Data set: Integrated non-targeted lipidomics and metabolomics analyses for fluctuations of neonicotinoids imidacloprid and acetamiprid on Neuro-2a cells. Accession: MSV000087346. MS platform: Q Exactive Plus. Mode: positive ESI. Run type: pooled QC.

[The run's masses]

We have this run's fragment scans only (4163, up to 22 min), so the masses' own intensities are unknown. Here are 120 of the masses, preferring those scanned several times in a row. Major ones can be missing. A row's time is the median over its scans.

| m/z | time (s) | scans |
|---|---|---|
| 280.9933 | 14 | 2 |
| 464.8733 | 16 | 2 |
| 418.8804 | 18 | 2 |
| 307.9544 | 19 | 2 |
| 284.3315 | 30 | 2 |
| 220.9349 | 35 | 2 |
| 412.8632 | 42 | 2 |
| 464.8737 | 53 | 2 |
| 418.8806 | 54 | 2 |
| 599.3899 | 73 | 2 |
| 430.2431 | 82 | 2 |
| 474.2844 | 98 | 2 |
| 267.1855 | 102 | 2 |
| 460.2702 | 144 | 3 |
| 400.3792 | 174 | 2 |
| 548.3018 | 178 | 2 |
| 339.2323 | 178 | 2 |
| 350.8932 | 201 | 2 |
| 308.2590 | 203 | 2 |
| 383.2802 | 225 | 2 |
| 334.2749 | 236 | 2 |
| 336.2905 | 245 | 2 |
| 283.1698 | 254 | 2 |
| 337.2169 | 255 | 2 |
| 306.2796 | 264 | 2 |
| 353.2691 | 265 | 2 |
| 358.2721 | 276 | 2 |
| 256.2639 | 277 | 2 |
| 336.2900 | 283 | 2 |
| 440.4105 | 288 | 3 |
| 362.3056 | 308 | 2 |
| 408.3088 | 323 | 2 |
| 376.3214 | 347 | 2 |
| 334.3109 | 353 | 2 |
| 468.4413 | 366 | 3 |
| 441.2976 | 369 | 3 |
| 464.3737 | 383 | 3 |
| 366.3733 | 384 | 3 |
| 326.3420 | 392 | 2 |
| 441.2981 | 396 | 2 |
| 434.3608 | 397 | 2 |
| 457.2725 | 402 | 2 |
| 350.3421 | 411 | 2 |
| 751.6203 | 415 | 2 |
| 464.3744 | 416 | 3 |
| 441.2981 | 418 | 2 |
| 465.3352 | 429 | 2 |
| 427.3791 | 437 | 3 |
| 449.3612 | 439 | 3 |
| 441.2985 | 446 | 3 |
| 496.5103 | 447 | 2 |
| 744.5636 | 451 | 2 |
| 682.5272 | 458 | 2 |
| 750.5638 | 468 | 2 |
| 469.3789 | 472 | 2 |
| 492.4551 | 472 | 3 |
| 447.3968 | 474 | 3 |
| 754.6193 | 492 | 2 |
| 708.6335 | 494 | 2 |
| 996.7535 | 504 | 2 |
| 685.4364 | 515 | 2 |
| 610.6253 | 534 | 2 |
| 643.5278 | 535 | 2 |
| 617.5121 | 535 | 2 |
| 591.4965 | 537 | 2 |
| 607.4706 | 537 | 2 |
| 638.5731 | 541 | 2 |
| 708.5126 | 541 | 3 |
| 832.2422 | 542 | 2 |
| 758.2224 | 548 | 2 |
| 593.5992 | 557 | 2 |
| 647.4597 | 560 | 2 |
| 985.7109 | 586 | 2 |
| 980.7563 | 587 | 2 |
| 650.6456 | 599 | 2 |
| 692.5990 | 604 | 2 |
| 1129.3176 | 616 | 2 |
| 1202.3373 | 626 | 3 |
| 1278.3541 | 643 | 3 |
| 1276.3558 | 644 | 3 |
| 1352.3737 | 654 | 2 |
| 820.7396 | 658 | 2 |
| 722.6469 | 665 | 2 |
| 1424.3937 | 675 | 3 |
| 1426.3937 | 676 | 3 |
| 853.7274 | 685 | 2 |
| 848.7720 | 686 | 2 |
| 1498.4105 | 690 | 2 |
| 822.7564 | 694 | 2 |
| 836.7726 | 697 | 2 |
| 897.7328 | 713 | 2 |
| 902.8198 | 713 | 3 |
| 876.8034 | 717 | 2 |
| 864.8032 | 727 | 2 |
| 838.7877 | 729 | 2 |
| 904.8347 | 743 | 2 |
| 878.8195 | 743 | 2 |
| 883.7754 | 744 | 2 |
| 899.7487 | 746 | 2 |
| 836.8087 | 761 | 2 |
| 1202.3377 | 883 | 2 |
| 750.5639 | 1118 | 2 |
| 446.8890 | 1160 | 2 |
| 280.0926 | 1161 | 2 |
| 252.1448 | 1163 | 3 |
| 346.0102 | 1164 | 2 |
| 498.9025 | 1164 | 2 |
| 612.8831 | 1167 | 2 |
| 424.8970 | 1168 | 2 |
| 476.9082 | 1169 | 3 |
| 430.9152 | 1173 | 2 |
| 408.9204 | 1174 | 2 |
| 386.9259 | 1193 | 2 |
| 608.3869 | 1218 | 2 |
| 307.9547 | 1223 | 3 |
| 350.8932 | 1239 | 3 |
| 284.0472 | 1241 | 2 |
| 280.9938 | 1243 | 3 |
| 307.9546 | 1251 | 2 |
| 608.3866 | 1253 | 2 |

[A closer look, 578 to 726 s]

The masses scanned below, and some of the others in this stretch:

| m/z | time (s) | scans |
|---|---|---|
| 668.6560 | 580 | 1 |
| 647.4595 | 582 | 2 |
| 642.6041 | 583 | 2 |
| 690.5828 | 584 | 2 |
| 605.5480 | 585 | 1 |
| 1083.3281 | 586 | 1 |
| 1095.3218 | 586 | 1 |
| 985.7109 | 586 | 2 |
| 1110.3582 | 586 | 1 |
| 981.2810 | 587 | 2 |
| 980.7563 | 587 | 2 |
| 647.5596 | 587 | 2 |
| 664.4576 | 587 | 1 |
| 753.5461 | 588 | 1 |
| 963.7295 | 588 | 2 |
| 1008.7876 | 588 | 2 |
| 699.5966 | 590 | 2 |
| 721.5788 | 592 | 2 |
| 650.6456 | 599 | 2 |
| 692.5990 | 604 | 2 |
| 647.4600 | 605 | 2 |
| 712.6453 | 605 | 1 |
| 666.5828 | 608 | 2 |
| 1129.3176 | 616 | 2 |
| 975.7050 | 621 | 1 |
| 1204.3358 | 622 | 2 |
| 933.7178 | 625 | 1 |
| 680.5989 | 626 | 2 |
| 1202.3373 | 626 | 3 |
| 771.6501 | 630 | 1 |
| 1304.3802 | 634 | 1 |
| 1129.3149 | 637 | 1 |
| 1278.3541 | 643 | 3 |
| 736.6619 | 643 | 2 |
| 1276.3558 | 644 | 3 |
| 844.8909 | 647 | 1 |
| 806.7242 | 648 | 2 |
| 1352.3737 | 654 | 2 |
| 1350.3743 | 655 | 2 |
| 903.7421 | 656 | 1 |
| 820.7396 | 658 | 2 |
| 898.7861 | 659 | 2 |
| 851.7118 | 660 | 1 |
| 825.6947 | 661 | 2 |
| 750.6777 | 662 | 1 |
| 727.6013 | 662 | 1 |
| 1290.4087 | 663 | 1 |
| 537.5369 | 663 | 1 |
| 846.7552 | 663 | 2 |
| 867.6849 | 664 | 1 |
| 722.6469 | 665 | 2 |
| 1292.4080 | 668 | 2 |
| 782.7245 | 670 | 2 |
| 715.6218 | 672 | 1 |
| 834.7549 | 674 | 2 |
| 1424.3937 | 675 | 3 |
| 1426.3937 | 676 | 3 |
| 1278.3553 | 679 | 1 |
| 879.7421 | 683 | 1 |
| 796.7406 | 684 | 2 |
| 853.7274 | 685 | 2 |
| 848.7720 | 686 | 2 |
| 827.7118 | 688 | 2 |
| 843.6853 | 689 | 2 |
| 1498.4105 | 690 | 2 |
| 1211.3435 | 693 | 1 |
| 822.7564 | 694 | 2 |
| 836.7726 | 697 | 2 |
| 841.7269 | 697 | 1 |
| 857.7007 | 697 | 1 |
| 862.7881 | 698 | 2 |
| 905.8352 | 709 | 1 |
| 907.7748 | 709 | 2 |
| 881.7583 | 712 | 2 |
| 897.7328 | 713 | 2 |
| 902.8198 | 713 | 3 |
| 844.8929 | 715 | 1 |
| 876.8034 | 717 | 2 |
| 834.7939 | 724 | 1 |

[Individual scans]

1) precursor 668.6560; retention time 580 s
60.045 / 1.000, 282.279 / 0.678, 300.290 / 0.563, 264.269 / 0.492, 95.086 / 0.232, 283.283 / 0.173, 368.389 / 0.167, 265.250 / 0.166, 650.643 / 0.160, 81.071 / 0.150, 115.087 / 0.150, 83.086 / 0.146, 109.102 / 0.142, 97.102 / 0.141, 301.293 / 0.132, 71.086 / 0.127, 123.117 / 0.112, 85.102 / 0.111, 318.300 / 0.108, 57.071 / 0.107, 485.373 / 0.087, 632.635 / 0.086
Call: Likely the lipid Cer 42:0;O3 (C42H85NO4, [M+H]+). Estimated probability 0.71.
Peak formulas, by exact mass:
632.635 C42H82NO2+ loss of 2 H2O
368.389 C24H50NO+
300.290 C18H38NO2+
282.279 C18H36NO+
264.269 C18H34N+
109.102 C8H13+
97.102 C7H13+
95.086 C7H11+
85.102 C6H13+
83.086 C6H11+
81.071 C6H9+
71.086 C5H11+
60.045 C2H6NO+
57.071 C4H9+

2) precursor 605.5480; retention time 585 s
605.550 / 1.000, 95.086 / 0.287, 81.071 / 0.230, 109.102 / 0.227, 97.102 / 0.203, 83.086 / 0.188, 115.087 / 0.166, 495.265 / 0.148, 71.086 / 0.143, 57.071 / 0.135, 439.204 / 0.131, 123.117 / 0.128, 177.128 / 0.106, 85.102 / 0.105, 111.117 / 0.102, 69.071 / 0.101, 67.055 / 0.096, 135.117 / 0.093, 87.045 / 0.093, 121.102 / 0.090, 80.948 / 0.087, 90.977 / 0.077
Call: C39H73O4+; most likely C39H74O5 as [M+H-H2O]+. No structure assigned. Estimated probability 0.94. Class: Glycerolipids.
Peak formulas, by exact mass:
605.550 C39H73O4+ (precursor)
177.128 C12H17O+
135.117 C10H15+
121.102 C9H13+
111.117 C8H15+
109.102 C8H13+
97.102 C7H13+
95.086 C7H11+
87.045 C4H7O2+
85.102 C6H13+
83.086 C6H11+
81.071 C6H9+
71.086 C5H11+
69.071 C5H9+
67.055 C5H7+
57.071 C4H9+

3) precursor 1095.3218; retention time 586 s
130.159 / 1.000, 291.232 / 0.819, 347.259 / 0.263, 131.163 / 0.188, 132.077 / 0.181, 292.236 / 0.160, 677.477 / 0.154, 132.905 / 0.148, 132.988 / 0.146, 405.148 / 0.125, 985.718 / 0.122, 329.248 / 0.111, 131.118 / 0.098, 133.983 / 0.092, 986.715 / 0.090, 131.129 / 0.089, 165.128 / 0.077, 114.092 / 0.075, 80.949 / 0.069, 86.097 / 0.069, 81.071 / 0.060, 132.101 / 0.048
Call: Low-mass fragments fit 131.129 C5H15N4+, 130.159 C8H20N+, 114.092 C6H12NO+, 86.097 C5H12N+, 81.071 C6H9+.

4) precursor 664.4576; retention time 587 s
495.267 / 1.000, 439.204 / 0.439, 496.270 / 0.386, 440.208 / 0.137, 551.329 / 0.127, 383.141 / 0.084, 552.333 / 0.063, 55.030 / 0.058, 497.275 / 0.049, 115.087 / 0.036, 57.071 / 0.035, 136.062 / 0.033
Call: [M+H]+ of C42H63O4P, probably Tris(2,4-di-tert-butylphenyl)phosphate, CC(C)(C)c1ccc(OP(=O)(Oc2ccc(C(C)(C)C)cc2C(C)(C)C)Oc2ccc(C(C)(C)C)cc2C(C)(C)C)c(C(C)(C)C)c1. Estimated probability 0.77. Class: Organic phosphoric acids and derivatives. What was isolated is the M+1 isotope of that ion.

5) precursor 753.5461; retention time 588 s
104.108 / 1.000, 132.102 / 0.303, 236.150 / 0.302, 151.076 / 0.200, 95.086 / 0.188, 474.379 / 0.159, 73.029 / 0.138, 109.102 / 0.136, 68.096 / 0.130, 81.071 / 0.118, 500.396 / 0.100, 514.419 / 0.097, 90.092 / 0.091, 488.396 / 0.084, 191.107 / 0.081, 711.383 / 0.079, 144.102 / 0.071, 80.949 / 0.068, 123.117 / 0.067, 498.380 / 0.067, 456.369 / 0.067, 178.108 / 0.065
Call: Low-mass fragments fit 109.102 C8H13+, 104.108 C5H14NO+, 95.086 C7H11+, 90.092 C4H12NO+, 81.071 C6H9+, 73.029 C3H5O2+. Possible markers: 104.108 (choline).

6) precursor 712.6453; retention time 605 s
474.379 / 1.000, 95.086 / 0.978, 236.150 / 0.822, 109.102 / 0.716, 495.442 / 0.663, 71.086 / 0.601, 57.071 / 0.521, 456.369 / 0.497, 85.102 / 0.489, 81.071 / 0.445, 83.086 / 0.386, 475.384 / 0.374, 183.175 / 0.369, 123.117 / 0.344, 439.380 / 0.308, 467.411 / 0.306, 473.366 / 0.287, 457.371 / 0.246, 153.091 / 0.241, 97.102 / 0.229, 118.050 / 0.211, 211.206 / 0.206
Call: The ion is C43H86NO6+. Estimated probability 0.99. Class: Glycerolipids.
Peak formulas, by exact mass:
495.442 C31H59O4+
474.379 C26H52NO6+
467.411 C29H55O4+
456.369 C26H50NO5+
439.380 C27H51O4+
236.150 C10H22NO5+
211.206 C14H27O+
183.175 C12H23O+
153.091 C9H13O2+
109.102 C8H13+
97.102 C7H13+
95.086 C7H11+
85.102 C6H13+
83.086 C6H11+
81.071 C6H9+
71.086 C5H11+
57.071 C4H9+

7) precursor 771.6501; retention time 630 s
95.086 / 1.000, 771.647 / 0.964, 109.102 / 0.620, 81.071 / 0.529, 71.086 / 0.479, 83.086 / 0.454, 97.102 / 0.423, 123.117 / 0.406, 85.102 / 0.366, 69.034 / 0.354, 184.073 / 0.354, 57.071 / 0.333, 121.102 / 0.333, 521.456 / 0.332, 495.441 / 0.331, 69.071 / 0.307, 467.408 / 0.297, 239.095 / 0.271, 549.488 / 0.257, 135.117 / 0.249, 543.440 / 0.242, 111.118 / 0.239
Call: Low-mass fragments fit 135.117 C10H15+, 121.102 C9H13+, 111.118 C8H15+, 109.102 C8H13+, 97.102 C7H13+, 95.086 C7H11+, 85.102 C6H13+, 83.086 C6H11+, 81.071 C6H9+, 71.086 C5H11+, 69.071 C5H9+, 69.034 C4H5O+, 57.071 C4H9+.

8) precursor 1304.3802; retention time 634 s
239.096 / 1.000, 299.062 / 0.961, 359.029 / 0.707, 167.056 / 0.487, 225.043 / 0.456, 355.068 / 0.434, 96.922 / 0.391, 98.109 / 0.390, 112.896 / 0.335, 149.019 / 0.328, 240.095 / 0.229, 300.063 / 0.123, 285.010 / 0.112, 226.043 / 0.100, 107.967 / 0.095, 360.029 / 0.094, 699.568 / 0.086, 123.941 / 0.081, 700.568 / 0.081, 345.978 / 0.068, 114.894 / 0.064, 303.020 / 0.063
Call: Reads as siloxane background ion. Estimated probability 0.95.

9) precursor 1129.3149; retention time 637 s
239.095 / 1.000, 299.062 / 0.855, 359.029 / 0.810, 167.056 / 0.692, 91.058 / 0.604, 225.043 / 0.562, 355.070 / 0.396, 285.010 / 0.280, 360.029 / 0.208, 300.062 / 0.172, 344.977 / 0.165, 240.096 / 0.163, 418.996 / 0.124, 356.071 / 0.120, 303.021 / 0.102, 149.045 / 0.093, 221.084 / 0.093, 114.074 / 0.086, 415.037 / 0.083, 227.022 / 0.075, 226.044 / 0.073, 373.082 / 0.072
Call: Reads as siloxane background ion. Estimated probability 0.95.

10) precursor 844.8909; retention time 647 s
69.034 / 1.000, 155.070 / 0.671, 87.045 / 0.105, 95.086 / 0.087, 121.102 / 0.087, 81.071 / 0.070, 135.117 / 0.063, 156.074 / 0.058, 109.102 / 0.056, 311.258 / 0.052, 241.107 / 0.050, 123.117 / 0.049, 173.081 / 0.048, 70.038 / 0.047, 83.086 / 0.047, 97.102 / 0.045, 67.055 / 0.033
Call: Low-mass fragments fit 135.117 C10H15+, 121.102 C9H13+, 109.102 C8H13+, 95.086 C7H11+, 87.045 C4H7O2+, 81.071 C6H9+, 69.034 C4H5O+.

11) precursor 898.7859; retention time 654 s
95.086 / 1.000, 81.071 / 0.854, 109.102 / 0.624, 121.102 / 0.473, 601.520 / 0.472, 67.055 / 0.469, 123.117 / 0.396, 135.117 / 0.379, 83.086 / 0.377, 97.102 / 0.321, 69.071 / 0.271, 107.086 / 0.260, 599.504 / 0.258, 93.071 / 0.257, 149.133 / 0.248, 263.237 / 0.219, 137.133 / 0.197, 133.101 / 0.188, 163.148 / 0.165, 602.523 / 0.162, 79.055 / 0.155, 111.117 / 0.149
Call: [M+NH4]+ of TG 54:5, C57H100O6 (rule-based lipid annotation). Sum composition; the individual chains are not resolved.
Peak formulas, by exact mass:
601.520 C39H69O4+
599.504 C39H67O4+
263.237 C18H31O+
163.148 C12H19+
149.133 C11H17+
137.133 C10H17+
135.117 C10H15+
133.101 C10H13+
121.102 C9H13+
111.117 C8H15+
109.102 C8H13+
107.086 C8H11+
97.102 C7H13+
95.086 C7H11+
93.071 C7H9+
83.086 C6H11+
81.071 C6H9+
79.055 C6H7+
69.071 C5H9+
67.055 C5H7+

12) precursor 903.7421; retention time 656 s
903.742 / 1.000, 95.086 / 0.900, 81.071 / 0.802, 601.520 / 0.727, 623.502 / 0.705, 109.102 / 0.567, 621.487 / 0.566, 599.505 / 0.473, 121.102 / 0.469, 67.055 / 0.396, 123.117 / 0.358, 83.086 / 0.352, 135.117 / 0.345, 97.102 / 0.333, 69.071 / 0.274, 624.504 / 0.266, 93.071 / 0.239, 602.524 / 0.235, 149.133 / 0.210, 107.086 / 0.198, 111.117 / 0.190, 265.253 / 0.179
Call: Comes out with scan 11, and together they fit one molecule, C57H100O6, as [M+NH4]+ there and [M+Na]+ here. That would make the ion C57H100NaO6+.
Peak formulas, by exact mass:
903.742 C57H100NaO6+ (precursor)
623.502 C39H68NaO4+
621.487 C39H66NaO4+
265.253 C18H33O+
149.133 C11H17+
135.117 C10H15+
121.102 C9H13+
111.117 C8H15+
109.102 C8H13+
107.086 C8H11+
97.102 C7H13+
95.086 C7H11+
93.071 C7H9+
83.086 C6H11+
81.071 C6H9+
69.071 C5H9+
67.055 C5H7+

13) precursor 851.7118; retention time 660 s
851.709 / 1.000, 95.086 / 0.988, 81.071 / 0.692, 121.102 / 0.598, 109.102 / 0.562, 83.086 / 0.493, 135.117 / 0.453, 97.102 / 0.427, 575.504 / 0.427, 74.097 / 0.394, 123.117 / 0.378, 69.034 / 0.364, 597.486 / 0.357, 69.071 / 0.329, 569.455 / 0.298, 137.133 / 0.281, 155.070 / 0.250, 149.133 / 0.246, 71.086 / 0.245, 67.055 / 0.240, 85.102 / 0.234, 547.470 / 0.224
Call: Low-mass fragments fit 149.133 C11H17+, 137.133 C10H17+, 135.117 C10H15+, 121.102 C9H13+, 109.102 C8H13+, 97.102 C7H13+, 95.086 C7H11+, 85.102 C6H13+, 83.086 C6H11+, 81.071 C6H9+, 74.097 C4H12N+, 71.086 C5H11+, 69.071 C5H9+, 69.034 C4H5O+, 67.055 C5H7+.

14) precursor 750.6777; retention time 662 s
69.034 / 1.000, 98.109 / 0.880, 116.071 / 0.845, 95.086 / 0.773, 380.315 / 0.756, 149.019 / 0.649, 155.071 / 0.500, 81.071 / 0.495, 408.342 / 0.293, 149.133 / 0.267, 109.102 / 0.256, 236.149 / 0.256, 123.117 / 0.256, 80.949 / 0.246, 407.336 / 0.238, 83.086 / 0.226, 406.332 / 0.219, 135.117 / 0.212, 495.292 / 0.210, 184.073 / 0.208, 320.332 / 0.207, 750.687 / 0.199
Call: Low-mass fragments fit 155.071 C8H11O3+, 149.133 C11H17+, 135.117 C10H15+, 116.071 C5H10NO2+, 109.102 C8H13+, 95.086 C7H11+, 83.086 C6H11+, 81.071 C6H9+, 69.034 C4H5O+.

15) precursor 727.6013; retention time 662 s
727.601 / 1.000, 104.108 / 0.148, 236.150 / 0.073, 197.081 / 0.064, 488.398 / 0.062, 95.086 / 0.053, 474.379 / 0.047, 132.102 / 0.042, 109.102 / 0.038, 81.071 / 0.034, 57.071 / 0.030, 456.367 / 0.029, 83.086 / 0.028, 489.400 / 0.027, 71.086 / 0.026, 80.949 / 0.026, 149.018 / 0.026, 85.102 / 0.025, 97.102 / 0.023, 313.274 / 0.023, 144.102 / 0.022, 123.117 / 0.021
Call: Low-mass fragments fit 109.102 C8H13+, 104.108 C5H14NO+, 97.102 C7H13+, 95.086 C7H11+, 85.102 C6H13+, 83.086 C6H11+, 81.071 C6H9+, 71.086 C5H11+, 57.071 C4H9+. Possible markers: 104.108 (choline).

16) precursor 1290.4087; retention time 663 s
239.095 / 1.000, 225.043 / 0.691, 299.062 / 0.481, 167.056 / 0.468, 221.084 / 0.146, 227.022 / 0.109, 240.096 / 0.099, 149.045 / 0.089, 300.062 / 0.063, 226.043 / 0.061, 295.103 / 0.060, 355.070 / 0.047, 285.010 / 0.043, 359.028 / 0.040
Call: Reads as siloxane background ion. Estimated probability 0.95.

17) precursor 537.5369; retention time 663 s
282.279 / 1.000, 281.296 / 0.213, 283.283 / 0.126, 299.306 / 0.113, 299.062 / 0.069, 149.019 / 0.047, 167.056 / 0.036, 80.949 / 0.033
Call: [M+H]+ of C34H68N2O2; a weak lead is N-[2-(hexadecanoylamino)ethyl]hexadecanamide, CCCCCCCCCCCCCCCC(=O)NCCNC(=O)CCCCCCCCCCCCCCC or something close to it. Estimated probability 0.66.
Peak formulas, by exact mass:
299.306 C18H39N2O+
282.279 C18H36NO+
281.296 C18H37N2+

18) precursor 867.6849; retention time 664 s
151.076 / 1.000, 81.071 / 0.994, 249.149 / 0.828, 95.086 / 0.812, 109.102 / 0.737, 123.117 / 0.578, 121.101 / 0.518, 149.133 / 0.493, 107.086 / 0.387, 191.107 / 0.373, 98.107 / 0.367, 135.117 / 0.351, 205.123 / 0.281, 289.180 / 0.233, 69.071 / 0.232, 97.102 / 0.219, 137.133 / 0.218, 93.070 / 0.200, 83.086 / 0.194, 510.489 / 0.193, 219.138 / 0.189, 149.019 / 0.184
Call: Best ion formula, uncertain: C53H96KO6+.
Peak formulas, by exact mass:
289.180 C18H25O3+
249.149 C15H21O3+
219.138 C14H19O2+
205.123 C13H17O2+
191.107 C12H15O2+
151.076 C9H11O2+
149.133 C11H17+
137.133 C10H17+
135.117 C10H15+
121.101 C9H13+
109.102 C8H13+
107.086 C8H11+
97.102 C7H13+
95.086 C7H11+
93.070 C7H9+
83.086 C6H11+
81.071 C6H9+
69.071 C5H9+

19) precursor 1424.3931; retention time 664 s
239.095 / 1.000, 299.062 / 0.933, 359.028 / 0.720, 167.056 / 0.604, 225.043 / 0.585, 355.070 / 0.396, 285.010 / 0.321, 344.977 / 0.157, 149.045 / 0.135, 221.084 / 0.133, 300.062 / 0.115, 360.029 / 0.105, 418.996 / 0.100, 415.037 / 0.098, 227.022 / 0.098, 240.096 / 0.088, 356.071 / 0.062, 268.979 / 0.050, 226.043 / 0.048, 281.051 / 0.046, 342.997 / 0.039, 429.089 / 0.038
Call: Reads as siloxane background ion. Estimated probability 0.95.

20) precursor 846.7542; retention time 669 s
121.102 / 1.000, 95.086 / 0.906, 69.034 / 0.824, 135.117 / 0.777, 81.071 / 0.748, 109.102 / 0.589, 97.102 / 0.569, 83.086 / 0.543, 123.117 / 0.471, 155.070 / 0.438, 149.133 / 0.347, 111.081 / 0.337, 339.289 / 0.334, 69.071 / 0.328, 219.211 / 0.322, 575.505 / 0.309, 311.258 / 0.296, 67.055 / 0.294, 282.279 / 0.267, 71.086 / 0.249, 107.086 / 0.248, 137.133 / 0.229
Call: The ion is C53H100NO6+. Estimated probability 0.99.
Peak formulas, by exact mass:
575.505 C37H67O4+
311.258 C19H35O3+
282.279 C18H36NO+
219.211 C16H27+
155.070 C8H11O3+
149.133 C11H17+
137.133 C10H17+
135.117 C10H15+
121.102 C9H13+
111.081 C7H11O+
109.102 C8H13+
107.086 C8H11+
97.102 C7H13+
95.086 C7H11+
83.086 C6H11+
81.071 C6H9+
71.086 C5H11+
69.071 C5H9+
69.034 C4H5O+
67.055 C5H7+

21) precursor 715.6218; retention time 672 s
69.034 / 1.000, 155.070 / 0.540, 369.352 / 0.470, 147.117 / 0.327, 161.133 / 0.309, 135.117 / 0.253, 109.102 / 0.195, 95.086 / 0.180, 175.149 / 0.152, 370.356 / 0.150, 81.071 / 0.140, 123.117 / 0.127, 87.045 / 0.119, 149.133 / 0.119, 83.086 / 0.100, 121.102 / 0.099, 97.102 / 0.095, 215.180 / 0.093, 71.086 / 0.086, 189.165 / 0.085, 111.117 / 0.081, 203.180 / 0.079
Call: Tentatively the lipid CE 22:6 (C49H76O2, [M+NH4]+). What was isolated is the M+1 isotope of that ion. Estimated probability 0.68.

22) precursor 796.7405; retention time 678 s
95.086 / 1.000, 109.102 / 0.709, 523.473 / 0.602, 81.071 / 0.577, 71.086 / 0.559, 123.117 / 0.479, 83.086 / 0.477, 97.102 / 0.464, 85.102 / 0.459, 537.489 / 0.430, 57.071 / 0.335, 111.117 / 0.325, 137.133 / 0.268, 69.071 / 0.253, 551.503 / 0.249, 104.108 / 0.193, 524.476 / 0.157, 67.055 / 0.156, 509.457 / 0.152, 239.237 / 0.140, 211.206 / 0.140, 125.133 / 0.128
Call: The ion is C49H98NO6+. Estimated probability 0.99.
Peak formulas, by exact mass:
537.489 C34H65O4+
523.473 C33H63O4+
509.457 C32H61O4+
239.237 C16H31O+
211.206 C14H27O+
137.133 C10H17+
125.133 C9H17+
111.117 C8H15+
109.102 C8H13+
97.102 C7H13+
95.086 C7H11+
85.102 C6H13+
83.086 C6H11+
81.071 C6H9+
71.086 C5H11+
69.071 C5H9+
67.055 C5H7+
57.071 C4H9+

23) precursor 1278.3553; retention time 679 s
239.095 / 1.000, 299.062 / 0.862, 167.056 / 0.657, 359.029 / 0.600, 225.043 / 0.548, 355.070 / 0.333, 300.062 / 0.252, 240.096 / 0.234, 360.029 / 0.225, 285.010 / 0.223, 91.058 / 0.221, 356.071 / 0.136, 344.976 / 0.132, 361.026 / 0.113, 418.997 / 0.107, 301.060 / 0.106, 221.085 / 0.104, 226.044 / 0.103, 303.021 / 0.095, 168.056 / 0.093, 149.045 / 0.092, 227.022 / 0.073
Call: Reads as siloxane background ion. Estimated probability 0.95.

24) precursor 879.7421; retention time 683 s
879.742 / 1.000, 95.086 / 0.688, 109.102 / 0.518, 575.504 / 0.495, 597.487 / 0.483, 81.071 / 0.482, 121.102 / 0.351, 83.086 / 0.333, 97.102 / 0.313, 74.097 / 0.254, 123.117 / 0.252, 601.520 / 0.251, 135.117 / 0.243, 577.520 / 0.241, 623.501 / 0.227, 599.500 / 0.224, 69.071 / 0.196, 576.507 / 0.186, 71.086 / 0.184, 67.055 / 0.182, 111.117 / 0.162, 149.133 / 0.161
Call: Best ion formula, uncertain: C55H100NaO6+.
Peak formulas, by exact mass:
879.742 C55H100NaO6+ (precursor)
623.501 C39H68NaO4+
597.487 C37H66NaO4+
149.133 C11H17+
135.117 C10H15+
121.102 C9H13+
111.117 C8H15+
109.102 C8H13+
97.102 C7H13+
95.086 C7H11+
83.086 C6H11+
81.071 C6H9+
71.086 C5H11+
69.071 C5H9+
67.055 C5H7+

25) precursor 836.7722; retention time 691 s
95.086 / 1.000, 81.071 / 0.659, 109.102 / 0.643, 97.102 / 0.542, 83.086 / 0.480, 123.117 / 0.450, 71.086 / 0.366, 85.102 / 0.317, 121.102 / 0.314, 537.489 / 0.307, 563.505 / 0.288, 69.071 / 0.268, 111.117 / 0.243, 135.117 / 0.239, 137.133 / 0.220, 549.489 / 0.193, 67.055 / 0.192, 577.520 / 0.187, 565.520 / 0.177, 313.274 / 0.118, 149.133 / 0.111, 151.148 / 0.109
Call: Lipid: TG 49:1 (C52H98O6, [M+NH4]+). Only the total of carbons and double bonds is known.
Peak formulas, by exact mass:
577.520 C37H69O4+
565.520 C36H69O4+
563.505 C36H67O4+
549.489 C35H65O4+
537.489 C34H65O4+
313.274 C19H37O3+
151.148 C11H19+
149.133 C11H17+
137.133 C10H17+
135.117 C10H15+
121.102 C9H13+
111.117 C8H15+
109.102 C8H13+
97.102 C7H13+
95.086 C7H11+
85.102 C6H13+
83.086 C6H11+
81.071 C6H9+
71.086 C5H11+
69.071 C5H9+
67.055 C5H7+

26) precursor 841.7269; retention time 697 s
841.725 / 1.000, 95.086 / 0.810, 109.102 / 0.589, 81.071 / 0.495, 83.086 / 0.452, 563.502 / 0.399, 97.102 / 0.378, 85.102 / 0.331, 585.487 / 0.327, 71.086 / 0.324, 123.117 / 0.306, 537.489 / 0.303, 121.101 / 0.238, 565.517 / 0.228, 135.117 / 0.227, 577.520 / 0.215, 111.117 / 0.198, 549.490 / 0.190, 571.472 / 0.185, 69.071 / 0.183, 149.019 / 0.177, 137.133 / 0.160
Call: Appears at about the same time as scan 25, and together they fit one molecule, C52H98O6, as [M+NH4]+ there and [M+Na]+ here. So this ion is probably C52H98NaO6+.
Peak formulas, by exact mass:
841.725 C52H98NaO6+ (precursor)
585.487 C36H66NaO4+
571.472 C35H64NaO4+
565.517 C34H70NaO4+
563.502 C34H68NaO4+
137.133 C10H17+
135.117 C10H15+
121.101 C9H13+
111.117 C8H15+
109.102 C8H13+
97.102 C7H13+
95.086 C7H11+
85.102 C6H13+
83.086 C6H11+
81.071 C6H9+
71.086 C5H11+
69.071 C5H9+

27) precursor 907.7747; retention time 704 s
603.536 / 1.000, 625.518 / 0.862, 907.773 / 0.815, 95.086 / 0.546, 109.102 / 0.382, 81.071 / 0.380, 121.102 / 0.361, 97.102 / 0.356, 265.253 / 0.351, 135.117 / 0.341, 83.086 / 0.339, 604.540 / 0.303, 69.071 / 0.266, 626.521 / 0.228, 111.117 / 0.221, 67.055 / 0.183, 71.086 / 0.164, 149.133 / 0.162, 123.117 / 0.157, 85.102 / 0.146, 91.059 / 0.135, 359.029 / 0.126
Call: Best ion formula, uncertain: C57H104NaO6+.
Peak formulas, by exact mass:
907.773 C57H104NaO6+ (precursor)
625.518 C39H70NaO4+
265.253 C18H33O+
149.133 C11H17+
135.117 C10H15+
121.102 C9H13+
111.117 C8H15+
109.102 C8H13+
97.102 C7H13+
95.086 C7H11+
85.102 C6H13+
83.086 C6H11+
81.071 C6H9+
71.086 C5H11+
69.071 C5H9+
67.055 C5H7+

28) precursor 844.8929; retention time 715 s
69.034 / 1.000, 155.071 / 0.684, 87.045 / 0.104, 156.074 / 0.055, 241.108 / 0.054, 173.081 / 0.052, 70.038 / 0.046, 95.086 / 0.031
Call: Low-mass fragments fit 87.045 C4H7O2+, 69.034 C4H5O+.

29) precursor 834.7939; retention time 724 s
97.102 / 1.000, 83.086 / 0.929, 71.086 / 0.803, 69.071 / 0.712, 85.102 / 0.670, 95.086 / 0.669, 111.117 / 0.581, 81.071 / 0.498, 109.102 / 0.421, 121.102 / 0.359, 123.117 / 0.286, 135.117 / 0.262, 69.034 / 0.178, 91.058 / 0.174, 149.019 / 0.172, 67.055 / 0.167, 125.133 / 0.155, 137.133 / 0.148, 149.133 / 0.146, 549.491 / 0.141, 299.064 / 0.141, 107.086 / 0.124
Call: C53H104NO5+; most likely C53H100O5 as [M+NH4]+. No structure assigned. Estimated probability 0.93. Class: Glycerolipids.
Peak formulas, by exact mass:
549.491 C35H65O4+
149.133 C11H17+
137.133 C10H17+
135.117 C10H15+
125.133 C9H17+
121.102 C9H13+
111.117 C8H15+
109.102 C8H13+
107.086 C8H11+
97.102 C7H13+
95.086 C7H11+
85.102 C6H13+
83.086 C6H11+
81.071 C6H9+
71.086 C5H11+
69.071 C5H9+
69.034 C4H5O+
67.055 C5H7+

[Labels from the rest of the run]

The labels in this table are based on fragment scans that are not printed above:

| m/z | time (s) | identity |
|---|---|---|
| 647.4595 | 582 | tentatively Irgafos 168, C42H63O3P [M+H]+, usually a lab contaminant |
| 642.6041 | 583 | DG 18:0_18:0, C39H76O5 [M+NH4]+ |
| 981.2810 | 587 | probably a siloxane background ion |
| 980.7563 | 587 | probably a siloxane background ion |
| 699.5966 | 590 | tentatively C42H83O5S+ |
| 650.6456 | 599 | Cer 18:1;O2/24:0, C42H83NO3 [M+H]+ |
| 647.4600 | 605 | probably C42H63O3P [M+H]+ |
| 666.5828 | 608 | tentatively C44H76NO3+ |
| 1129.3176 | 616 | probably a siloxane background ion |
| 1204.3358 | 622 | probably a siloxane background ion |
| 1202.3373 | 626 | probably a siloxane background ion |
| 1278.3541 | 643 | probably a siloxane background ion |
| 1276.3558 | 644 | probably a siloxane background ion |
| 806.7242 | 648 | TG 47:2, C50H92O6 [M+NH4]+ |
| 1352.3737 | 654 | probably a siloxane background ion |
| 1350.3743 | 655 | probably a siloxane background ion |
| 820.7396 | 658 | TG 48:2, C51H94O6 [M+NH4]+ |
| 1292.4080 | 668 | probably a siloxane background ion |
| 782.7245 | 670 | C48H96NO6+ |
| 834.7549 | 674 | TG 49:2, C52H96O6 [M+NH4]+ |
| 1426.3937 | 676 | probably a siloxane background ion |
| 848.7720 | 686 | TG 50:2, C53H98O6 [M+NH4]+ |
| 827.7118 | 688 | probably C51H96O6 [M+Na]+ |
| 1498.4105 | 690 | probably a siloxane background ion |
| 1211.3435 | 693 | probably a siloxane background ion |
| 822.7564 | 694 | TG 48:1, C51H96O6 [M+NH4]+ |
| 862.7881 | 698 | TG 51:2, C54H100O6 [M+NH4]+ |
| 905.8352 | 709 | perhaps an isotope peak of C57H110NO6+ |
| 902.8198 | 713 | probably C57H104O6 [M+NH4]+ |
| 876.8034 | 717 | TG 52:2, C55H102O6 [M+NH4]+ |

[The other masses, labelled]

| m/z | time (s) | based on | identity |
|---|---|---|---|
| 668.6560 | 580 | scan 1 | likely Cer 42:0;O3, C42H85NO4 [M+H]+ |
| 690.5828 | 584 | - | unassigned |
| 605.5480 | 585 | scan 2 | probably C39H74O5 [M+H-H2O]+ |
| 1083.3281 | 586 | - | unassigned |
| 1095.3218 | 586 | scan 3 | unassigned |
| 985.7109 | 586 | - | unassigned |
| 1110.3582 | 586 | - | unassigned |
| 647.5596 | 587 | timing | probably [M+Na]+ of the molecule that gives 642.6041 (DG 18:0_18:0) |
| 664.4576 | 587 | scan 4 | perhaps an isotope peak of C42H64O4P+ |
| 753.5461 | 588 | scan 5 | unassigned |
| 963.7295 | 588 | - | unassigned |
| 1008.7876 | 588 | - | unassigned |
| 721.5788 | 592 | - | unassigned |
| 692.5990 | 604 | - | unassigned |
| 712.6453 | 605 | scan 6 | C43H86NO6+ |
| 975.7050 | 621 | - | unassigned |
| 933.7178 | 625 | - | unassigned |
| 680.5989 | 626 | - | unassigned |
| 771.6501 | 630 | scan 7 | unassigned |
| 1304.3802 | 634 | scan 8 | probably a siloxane background ion |
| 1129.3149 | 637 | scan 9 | probably a siloxane background ion |
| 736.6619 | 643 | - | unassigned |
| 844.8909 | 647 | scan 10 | unassigned |
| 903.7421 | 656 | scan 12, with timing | probably [M+Na]+ of the molecule that gives 898.7861 (TG 54:5) |
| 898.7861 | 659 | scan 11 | TG 54:5, C57H100O6 [M+NH4]+ |
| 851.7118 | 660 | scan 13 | unassigned |
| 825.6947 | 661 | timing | probably [M+Na]+ of the molecule that gives 820.7396 (TG 48:2) |
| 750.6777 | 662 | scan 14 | unassigned |
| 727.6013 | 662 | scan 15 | unassigned |
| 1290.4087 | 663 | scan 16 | probably a siloxane background ion |
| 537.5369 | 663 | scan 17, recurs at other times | tentatively N-[2-(hexadecanoylamino)ethyl]hexadecanamide or an isomer, C34H68N2O2 [M+H]+, usually a lab contaminant (perhaps background, or a peak's tail) |
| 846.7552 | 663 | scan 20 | C53H100NO6+ |
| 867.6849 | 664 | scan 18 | tentatively C53H96KO6+ |
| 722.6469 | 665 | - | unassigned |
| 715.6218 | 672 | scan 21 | perhaps an isotope peak of C49H80NO2+ |
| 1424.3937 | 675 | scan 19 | probably a siloxane background ion |
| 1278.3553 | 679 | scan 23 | probably a siloxane background ion |
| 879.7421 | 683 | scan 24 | tentatively C55H100NaO6+ |
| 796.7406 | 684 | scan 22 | C49H98NO6+ |
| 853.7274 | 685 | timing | probably [M+Na]+ of the molecule that gives 848.7720 (TG 50:2) |
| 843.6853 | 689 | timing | probably [M+K]+ of the molecule that gives 827.7118 (C51H96O6) |
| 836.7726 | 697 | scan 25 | TG 49:1, C52H98O6 [M+NH4]+ |
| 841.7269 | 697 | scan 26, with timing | probably [M+Na]+ of the molecule that gives 836.7726 (TG 49:1) |
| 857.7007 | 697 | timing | probably [M+K]+ of the molecule that gives 836.7726 (TG 49:1) |
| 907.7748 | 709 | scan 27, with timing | probably [M+Na]+ of the molecule that gives 902.8198 (C57H104O6) |
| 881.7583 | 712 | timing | probably [M+Na]+ of the molecule that gives 876.8034 (TG 52:2) |
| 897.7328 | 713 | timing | probably [M+K]+ of the molecule that gives 876.8034 (TG 52:2) |
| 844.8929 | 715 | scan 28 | unassigned |
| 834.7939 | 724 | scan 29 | probably C53H100O5 [M+NH4]+ |

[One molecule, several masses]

- At 583 s, 2 masses probably come from one molecule, DG 18:0_18:0 (C39H76O5): 642.6041 [M+NH4]+ and 647.5596 [M+Na]+.
- At 658 s, 2 masses probably come from one molecule, TG 48:2 (C51H94O6): 820.7396 [M+NH4]+ and 825.6947 [M+Na]+.
- At 659 s, 2 masses probably come from one molecule, TG 54:5 (C57H100O6): 898.7861 [M+NH4]+ and 903.7421 [M+Na]+.
- At 686 s, 2 masses probably come from one molecule, TG 50:2 (C53H98O6): 848.7720 [M+NH4]+ and 853.7274 [M+Na]+.
- At 688 s, 2 masses probably come from one molecule, C51H96O6: 827.7118 [M+Na]+ and 843.6853 [M+K]+.
- At 697 s, 3 masses probably come from one molecule, TG 49:1 (C52H98O6): 836.7726 [M+NH4]+, 841.7269 [M+Na]+ and 857.7007 [M+K]+.
- At 713 s, 2 masses probably come from one molecule, C57H104O6: 902.8198 [M+NH4]+ and 907.7748 [M+Na]+.
- At 717 s, 3 masses probably come from one molecule, TG 52:2 (C55H102O6): 876.8034 [M+NH4]+, 881.7583 [M+Na]+ and 897.7328 [M+K]+.